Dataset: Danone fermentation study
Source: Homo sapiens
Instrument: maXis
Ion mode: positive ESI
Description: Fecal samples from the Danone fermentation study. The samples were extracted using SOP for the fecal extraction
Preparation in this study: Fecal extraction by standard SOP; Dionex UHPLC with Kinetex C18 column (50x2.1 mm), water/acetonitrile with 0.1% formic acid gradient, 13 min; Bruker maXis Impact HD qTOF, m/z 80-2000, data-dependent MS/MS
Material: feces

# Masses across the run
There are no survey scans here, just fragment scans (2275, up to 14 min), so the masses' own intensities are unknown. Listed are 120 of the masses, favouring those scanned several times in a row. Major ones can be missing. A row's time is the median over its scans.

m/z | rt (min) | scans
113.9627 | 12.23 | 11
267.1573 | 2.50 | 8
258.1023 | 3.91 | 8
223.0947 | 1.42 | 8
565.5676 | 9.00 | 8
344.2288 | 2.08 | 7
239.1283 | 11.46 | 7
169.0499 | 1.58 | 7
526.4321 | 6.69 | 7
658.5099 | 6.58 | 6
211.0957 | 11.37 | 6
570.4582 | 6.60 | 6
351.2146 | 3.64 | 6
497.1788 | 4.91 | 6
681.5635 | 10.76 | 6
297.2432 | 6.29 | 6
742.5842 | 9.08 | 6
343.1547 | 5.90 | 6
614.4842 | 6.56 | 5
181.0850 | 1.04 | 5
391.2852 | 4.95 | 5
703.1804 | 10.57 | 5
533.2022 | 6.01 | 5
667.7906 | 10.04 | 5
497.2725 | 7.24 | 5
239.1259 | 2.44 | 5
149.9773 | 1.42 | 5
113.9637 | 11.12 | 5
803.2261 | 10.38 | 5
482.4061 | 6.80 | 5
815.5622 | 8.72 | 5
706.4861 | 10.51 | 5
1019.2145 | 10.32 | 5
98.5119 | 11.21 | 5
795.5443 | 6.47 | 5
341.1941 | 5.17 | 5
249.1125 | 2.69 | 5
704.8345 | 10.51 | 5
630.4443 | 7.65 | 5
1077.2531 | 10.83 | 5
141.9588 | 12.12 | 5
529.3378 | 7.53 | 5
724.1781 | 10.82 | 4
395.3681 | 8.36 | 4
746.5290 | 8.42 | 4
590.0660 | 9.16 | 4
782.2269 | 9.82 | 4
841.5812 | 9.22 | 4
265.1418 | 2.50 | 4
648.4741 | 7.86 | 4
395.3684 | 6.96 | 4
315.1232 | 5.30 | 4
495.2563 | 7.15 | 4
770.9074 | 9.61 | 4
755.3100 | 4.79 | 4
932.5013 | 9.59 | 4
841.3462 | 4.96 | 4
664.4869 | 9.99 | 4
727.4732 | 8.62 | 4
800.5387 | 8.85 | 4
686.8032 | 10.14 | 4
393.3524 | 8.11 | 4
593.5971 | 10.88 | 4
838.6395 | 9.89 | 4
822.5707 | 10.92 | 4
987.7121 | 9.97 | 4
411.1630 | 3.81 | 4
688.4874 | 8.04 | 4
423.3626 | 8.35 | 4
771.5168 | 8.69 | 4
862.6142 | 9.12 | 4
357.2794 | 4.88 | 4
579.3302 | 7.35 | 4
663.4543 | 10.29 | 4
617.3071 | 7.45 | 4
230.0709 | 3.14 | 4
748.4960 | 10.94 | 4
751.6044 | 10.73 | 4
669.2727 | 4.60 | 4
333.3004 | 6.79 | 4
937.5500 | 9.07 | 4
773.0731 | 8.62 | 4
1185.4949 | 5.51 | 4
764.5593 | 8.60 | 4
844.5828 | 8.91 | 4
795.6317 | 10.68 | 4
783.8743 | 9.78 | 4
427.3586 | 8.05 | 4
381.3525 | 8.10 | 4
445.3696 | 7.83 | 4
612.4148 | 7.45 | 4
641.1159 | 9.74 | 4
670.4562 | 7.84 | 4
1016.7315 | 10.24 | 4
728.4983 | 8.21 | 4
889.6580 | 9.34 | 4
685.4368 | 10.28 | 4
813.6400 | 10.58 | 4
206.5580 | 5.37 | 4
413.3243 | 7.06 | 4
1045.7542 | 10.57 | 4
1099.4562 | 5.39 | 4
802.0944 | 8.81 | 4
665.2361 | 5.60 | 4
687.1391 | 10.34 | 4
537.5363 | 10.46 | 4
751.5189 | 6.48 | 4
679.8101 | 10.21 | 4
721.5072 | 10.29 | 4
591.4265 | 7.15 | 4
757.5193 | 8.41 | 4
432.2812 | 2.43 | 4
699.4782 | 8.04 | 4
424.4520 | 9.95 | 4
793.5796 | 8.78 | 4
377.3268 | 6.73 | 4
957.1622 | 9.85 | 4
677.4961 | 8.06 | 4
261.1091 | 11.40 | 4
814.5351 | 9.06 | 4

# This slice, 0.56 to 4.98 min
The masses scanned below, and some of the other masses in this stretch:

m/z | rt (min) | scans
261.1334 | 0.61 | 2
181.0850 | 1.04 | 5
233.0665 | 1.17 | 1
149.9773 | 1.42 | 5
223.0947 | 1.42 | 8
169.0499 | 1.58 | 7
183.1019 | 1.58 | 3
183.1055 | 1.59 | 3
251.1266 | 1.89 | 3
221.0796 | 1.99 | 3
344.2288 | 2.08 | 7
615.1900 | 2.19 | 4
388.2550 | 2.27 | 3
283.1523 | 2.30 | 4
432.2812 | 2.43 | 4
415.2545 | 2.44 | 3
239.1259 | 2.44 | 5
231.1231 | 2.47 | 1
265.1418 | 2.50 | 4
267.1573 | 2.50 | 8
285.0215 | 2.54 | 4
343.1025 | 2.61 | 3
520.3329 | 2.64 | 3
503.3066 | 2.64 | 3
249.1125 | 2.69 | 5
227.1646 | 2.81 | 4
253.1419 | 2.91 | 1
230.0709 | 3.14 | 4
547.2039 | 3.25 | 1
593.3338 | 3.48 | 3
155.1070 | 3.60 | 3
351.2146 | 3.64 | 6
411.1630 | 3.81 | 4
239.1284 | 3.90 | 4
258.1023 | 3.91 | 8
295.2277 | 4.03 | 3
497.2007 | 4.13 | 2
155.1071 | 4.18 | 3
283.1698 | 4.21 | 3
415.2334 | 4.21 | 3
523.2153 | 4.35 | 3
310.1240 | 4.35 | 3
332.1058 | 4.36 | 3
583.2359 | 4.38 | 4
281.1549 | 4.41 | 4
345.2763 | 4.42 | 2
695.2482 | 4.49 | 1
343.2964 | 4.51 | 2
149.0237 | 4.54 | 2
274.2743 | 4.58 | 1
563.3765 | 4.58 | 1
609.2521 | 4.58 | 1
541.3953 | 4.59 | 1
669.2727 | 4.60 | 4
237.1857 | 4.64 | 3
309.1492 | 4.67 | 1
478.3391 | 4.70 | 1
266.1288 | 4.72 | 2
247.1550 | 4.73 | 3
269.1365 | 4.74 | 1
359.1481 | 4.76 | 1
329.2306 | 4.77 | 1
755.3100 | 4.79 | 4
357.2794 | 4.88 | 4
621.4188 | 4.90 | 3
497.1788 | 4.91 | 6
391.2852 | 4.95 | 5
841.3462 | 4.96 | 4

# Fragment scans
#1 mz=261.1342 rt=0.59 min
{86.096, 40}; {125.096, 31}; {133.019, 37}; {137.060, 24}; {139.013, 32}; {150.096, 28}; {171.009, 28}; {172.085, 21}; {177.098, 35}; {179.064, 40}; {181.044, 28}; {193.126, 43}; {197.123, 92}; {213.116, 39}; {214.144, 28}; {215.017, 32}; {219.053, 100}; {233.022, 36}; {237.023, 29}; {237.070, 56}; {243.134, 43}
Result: Small ions: 86.096 C5H12N+. Formula: undetermined. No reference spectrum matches.

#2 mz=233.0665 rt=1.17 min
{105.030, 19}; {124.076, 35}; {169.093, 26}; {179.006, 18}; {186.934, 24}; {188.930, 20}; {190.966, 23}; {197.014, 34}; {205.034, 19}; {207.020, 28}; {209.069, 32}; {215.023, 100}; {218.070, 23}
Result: Neutral losses: C2H4 to 205.034. Formula: undetermined. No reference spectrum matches.

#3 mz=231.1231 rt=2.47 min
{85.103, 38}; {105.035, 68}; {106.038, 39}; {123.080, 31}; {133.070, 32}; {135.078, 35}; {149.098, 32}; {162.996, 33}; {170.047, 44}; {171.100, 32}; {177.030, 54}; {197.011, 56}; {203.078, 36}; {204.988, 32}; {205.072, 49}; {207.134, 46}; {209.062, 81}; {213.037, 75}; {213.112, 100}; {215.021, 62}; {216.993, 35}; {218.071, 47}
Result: Ion formula C11H19O5+; adduct and structure open. This scan alone may not settle the call. Much of the strong signal is not assigned to this ion.

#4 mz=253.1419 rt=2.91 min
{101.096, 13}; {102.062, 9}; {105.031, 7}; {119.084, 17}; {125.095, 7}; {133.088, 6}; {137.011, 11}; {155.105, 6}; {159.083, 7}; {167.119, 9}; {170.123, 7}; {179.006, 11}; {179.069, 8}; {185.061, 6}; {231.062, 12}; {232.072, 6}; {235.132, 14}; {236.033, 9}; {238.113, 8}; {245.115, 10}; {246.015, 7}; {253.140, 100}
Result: Best ion formula, uncertain: C12H22NaO4+. Another ion of the same compound would help confirm this.

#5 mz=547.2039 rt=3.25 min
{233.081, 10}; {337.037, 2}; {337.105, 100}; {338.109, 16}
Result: Tentative formulas, best first: C25H31N4O10+ 0.11. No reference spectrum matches.

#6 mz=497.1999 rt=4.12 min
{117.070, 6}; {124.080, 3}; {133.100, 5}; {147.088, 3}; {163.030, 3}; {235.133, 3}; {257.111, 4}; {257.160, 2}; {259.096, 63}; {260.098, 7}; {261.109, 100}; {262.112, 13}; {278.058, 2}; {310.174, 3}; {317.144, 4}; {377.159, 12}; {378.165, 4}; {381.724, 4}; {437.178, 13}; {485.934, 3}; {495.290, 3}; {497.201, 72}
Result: Neutral losses: C2H4O2 to 437.178. Small ions: 117.070 C9H9+. Formula: undetermined. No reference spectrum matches.

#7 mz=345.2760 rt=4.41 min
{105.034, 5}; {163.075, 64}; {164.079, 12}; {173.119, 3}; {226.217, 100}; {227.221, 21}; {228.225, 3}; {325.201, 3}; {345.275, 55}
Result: [M+H]+ of C18H36N2O4; probably CCCCCCCCCCCC(=O)NCCN(CCO)CC(=O)O or a near isomer.
Annotated peaks: 105.034 C7H5O+ | 163.075 C10H11O2+ | 226.217 C14H28NO+ | 345.275 C18H37N2O4+ precursor

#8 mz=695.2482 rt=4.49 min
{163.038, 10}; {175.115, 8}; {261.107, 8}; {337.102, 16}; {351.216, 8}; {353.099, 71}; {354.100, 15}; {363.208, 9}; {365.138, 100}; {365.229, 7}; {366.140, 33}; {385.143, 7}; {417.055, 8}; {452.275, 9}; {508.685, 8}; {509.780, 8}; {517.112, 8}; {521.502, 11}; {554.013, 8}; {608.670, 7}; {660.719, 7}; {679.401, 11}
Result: Tentative formulas, best first: C28H43N2O18+ 0.16. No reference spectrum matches.

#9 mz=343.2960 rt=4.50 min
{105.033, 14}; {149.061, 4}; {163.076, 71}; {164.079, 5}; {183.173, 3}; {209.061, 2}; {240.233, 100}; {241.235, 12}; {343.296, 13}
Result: Best ion formula, uncertain: C19H39N2O3+. This scan alone may not settle the call.

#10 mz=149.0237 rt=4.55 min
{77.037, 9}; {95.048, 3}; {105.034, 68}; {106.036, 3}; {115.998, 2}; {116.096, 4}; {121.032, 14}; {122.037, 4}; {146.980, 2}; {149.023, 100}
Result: Ion formula C8H5O3+; adduct and structure open. This scan alone may not settle the call.
Annotated peaks: 105.034 C7H5O+ loss of CO2 | 149.023 C8H5O3+ precursor

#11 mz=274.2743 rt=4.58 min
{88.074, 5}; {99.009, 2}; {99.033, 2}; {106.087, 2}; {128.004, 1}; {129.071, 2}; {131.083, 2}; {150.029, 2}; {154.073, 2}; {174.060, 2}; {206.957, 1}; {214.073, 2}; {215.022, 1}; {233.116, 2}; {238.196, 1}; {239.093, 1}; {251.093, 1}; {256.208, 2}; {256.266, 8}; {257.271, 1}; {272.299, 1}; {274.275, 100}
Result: Ion formula C16H36NO2+; adduct and structure open.

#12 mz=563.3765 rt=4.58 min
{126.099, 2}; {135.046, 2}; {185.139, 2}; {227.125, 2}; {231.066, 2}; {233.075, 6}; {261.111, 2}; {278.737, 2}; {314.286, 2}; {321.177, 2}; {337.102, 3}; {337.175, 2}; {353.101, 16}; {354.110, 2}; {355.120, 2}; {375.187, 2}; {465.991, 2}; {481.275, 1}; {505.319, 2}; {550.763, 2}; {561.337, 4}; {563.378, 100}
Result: Ion formula C27H56NaO10+; adduct and structure open. Another ion of the same compound would help confirm this.

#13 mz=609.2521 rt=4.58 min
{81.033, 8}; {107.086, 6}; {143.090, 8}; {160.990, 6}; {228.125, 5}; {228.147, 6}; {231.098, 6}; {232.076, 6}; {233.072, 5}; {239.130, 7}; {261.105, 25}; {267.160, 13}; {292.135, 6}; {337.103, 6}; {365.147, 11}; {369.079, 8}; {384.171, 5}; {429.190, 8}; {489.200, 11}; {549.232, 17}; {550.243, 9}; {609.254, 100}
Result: Best ion formula, uncertain: C28H42NaO13+. This scan alone may not settle the call.

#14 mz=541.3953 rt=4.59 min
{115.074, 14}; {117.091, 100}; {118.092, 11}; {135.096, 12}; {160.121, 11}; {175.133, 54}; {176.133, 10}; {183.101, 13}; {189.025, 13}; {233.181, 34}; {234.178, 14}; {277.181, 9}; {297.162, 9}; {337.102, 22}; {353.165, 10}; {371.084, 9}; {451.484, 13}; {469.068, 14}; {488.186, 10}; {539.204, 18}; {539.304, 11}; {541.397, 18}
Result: Likely PPG (9), CC(O)COC(C)COC(C)COC(C)COC(C)COC(C)COC(C)COC(C)COC(C)CO (C27H56O10, [M+H]+).

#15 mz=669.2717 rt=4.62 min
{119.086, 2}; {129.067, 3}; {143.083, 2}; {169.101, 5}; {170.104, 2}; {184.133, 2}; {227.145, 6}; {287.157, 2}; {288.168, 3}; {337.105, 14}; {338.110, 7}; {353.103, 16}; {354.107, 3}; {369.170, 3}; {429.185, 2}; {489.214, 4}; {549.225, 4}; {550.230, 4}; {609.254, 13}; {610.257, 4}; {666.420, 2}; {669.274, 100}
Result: Best ion formula, uncertain: C30H46NaO15+. This scan alone may not settle the call.
Annotated peaks: 119.086 C9H11+ | 169.101 C13H13+ | 288.168 C16H25NaO3+• | 338.110 C27H14+• | 489.214 C19H37O14+ | 669.274 C30H46NaO15+ precursor

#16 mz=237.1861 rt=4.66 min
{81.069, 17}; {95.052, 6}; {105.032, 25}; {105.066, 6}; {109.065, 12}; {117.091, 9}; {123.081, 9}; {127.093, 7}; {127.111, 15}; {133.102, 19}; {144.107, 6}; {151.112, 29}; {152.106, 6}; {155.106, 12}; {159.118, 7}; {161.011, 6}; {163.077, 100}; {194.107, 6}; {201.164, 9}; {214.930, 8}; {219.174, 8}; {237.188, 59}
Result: Small ions: 123.081 C8H11O+, 109.065 C7H9O+, 81.069 C6H9+. Formula: undetermined. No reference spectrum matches.

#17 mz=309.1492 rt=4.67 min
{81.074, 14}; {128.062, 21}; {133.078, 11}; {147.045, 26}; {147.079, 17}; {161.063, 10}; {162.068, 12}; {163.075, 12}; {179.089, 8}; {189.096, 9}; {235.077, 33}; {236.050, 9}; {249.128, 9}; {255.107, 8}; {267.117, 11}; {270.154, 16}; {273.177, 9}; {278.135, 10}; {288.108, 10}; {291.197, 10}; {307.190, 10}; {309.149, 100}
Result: Best ion formula, uncertain: C20H21O3+. This scan alone may not settle the call.

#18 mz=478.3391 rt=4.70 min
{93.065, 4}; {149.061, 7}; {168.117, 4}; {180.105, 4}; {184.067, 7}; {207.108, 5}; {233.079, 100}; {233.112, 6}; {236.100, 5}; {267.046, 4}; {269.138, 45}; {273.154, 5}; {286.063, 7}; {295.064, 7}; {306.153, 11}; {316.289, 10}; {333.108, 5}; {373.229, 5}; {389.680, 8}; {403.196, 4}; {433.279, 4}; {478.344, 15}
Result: Best ion formula, uncertain: C24H48NO8+. This scan alone may not settle the call.

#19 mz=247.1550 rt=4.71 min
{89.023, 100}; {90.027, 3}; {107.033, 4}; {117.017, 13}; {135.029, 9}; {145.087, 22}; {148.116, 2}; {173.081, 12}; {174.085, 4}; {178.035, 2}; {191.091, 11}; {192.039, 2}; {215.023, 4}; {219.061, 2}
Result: C12H23O5+; most likely C12H22O5 as [M+H]+. No structure assigned. This scan alone may not settle the call.
Annotated peaks: 89.023 C3H5O3+ | 117.017 C4H5O4+ | 135.029 C4H7O5+ | 173.081 C8H13O4+ loss of C4H10O | 191.091 C8H15O5+ loss of C4H8
Chance of each structure for C12H22O5 [M+H]+: 13% dibutyl (s)-malate, CCCCOC(=O)CC(O)C(=O)OCCCC | 4% butyl 2-(2-butoxy-2-oxoethoxy)acetate, CCCCOC(=O)COCC(=O)OCCCC | 83% none of these

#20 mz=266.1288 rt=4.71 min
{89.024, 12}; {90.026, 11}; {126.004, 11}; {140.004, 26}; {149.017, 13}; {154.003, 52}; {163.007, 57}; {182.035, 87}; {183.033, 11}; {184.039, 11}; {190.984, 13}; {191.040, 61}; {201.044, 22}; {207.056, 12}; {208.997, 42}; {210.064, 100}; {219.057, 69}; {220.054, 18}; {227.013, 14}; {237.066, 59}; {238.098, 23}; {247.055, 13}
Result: Neutral losses: C2H4 to 238.098, C3H9N to 207.056. Formula: undetermined. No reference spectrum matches.

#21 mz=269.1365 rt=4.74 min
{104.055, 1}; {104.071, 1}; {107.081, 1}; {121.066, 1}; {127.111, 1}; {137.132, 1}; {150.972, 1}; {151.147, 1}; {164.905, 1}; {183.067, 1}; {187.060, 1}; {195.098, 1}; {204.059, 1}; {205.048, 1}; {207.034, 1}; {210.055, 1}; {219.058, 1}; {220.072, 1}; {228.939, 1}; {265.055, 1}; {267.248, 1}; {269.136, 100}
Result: Comes out with scan 19, and the two masses fit one molecule, C12H22O5, as [M+H]+ there and [M+Na]+ here. So this ion is probably C12H22NaO5+.

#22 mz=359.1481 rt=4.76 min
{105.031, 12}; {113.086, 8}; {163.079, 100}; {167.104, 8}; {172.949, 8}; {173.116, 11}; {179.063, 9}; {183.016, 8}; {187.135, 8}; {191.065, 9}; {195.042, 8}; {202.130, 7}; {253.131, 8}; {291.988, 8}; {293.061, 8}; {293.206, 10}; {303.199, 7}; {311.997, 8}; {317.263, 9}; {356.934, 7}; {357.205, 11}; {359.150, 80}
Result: Ion formula C20H23O6+; adduct and structure open. This scan alone may not settle the call. Much of the strong signal is not assigned to this ion.

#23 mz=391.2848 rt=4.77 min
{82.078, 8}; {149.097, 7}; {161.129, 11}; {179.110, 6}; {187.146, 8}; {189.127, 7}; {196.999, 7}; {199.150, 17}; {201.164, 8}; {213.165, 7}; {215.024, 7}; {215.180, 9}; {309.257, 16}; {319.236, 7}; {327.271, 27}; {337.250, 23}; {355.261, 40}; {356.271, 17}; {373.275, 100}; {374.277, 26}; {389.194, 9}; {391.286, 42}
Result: Ion formula C24H39O4+; adduct and structure open. This scan alone may not settle the call.

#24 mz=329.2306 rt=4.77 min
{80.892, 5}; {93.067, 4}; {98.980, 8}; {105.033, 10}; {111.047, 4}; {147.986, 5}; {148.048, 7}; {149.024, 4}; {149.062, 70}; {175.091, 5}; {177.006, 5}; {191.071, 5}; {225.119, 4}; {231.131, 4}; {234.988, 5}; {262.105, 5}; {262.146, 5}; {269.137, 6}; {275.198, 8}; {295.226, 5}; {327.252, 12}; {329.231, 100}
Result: Best ion formula, uncertain: C18H33O5+. This spectrum alone may not be enough to confirm it.

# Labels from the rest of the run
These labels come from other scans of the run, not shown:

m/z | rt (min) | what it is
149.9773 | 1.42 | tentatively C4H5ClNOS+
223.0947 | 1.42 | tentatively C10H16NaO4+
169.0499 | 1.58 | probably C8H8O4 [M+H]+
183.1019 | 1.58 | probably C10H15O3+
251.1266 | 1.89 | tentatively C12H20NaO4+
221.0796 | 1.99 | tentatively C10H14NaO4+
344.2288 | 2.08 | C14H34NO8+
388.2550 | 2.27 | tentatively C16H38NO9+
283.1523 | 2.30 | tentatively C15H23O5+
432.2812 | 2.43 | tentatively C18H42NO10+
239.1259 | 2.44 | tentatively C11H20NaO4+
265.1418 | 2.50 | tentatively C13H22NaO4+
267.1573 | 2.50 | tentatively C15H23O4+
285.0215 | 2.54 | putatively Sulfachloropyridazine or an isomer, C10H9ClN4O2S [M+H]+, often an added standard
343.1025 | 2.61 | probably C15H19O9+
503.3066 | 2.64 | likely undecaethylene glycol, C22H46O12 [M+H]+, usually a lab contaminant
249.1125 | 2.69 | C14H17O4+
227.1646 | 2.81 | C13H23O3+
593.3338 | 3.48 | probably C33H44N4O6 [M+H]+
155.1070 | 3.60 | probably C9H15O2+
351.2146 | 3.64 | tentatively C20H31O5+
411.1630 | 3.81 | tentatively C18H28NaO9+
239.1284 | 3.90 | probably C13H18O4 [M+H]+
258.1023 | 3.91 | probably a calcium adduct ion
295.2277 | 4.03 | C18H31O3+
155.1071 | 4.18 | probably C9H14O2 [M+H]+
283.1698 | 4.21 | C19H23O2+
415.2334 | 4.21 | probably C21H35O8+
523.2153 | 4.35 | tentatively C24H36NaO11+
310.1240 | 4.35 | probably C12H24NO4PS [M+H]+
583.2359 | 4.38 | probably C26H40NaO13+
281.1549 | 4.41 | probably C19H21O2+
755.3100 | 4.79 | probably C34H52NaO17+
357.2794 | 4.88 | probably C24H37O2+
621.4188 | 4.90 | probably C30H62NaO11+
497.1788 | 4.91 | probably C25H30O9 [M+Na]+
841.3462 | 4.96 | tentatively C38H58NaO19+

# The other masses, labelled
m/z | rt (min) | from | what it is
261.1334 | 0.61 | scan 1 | no label
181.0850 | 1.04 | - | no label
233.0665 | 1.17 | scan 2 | no label
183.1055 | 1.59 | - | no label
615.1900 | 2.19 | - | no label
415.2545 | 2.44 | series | probably a PEG-type polymer or detergent, in a series with steps of C2H4O
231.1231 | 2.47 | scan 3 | probably C11H19O5+ (the spectrum may be mixed)
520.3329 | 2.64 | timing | probably [M+NH4]+ of the molecule that gives 503.3066 (likely undecaethylene glycol), usually a lab contaminant
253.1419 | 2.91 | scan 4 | tentatively C12H22NaO4+
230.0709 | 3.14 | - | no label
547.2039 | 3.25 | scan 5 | no label
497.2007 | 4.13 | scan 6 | no label
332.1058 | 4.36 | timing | probably [M+Na]+ of the molecule that gives 310.1240 (C12H24NO4PS)
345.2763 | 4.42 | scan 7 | likely CCCCCCCCCCCC(=O)NCCN(CCO)CC(=O)O or an isomer, C18H36N2O4 [M+H]+, usually a lab contaminant
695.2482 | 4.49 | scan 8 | no label
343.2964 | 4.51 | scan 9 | tentatively C19H39N2O3+
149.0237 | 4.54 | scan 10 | probably C8H5O3+
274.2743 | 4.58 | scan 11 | probably C16H36NO2+
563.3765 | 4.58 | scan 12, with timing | probably [M+Na]+ of the molecule that gives 541.3953 (likely PPG (9)), usually a lab contaminant
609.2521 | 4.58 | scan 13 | tentatively C28H42NaO13+
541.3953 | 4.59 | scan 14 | likely PPG (9), C27H56O10 [M+H]+, usually a lab contaminant
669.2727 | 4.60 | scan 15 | tentatively C30H46NaO15+
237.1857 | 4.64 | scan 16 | no label
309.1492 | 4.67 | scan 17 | tentatively C20H21O3+
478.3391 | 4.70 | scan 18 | tentatively C24H48NO8+
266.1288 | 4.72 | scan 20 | no label
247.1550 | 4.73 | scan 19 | probably C12H22O5 [M+H]+
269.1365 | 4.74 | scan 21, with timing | probably [M+Na]+ of the molecule that gives 247.1550 (C12H22O5)
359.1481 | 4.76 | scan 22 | probably C20H23O6+ (the spectrum may be mixed)
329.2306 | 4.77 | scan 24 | tentatively C18H33O5+
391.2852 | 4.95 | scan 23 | probably C24H39O4+

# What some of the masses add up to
- At 2.64 min, 2 masses probably come from one molecule, likely undecaethylene glycol (C22H46O12), usually a lab contaminant: 503.3066 [M+H]+ and 520.3329 [M+NH4]+.
- At 4.35 min, 2 masses probably come from one molecule, C12H24NO4PS: 310.1240 [M+H]+ and 332.1058 [M+Na]+.
- At 4.59 min, 2 masses probably come from one molecule, likely PPG (9) (C27H56O10), usually a lab contaminant: 541.3953 [M+H]+ and 563.3765 [M+Na]+.
- At 4.73 min, 2 masses probably come from one molecule, C12H22O5: 247.1550 [M+H]+ and 269.1365 [M+Na]+.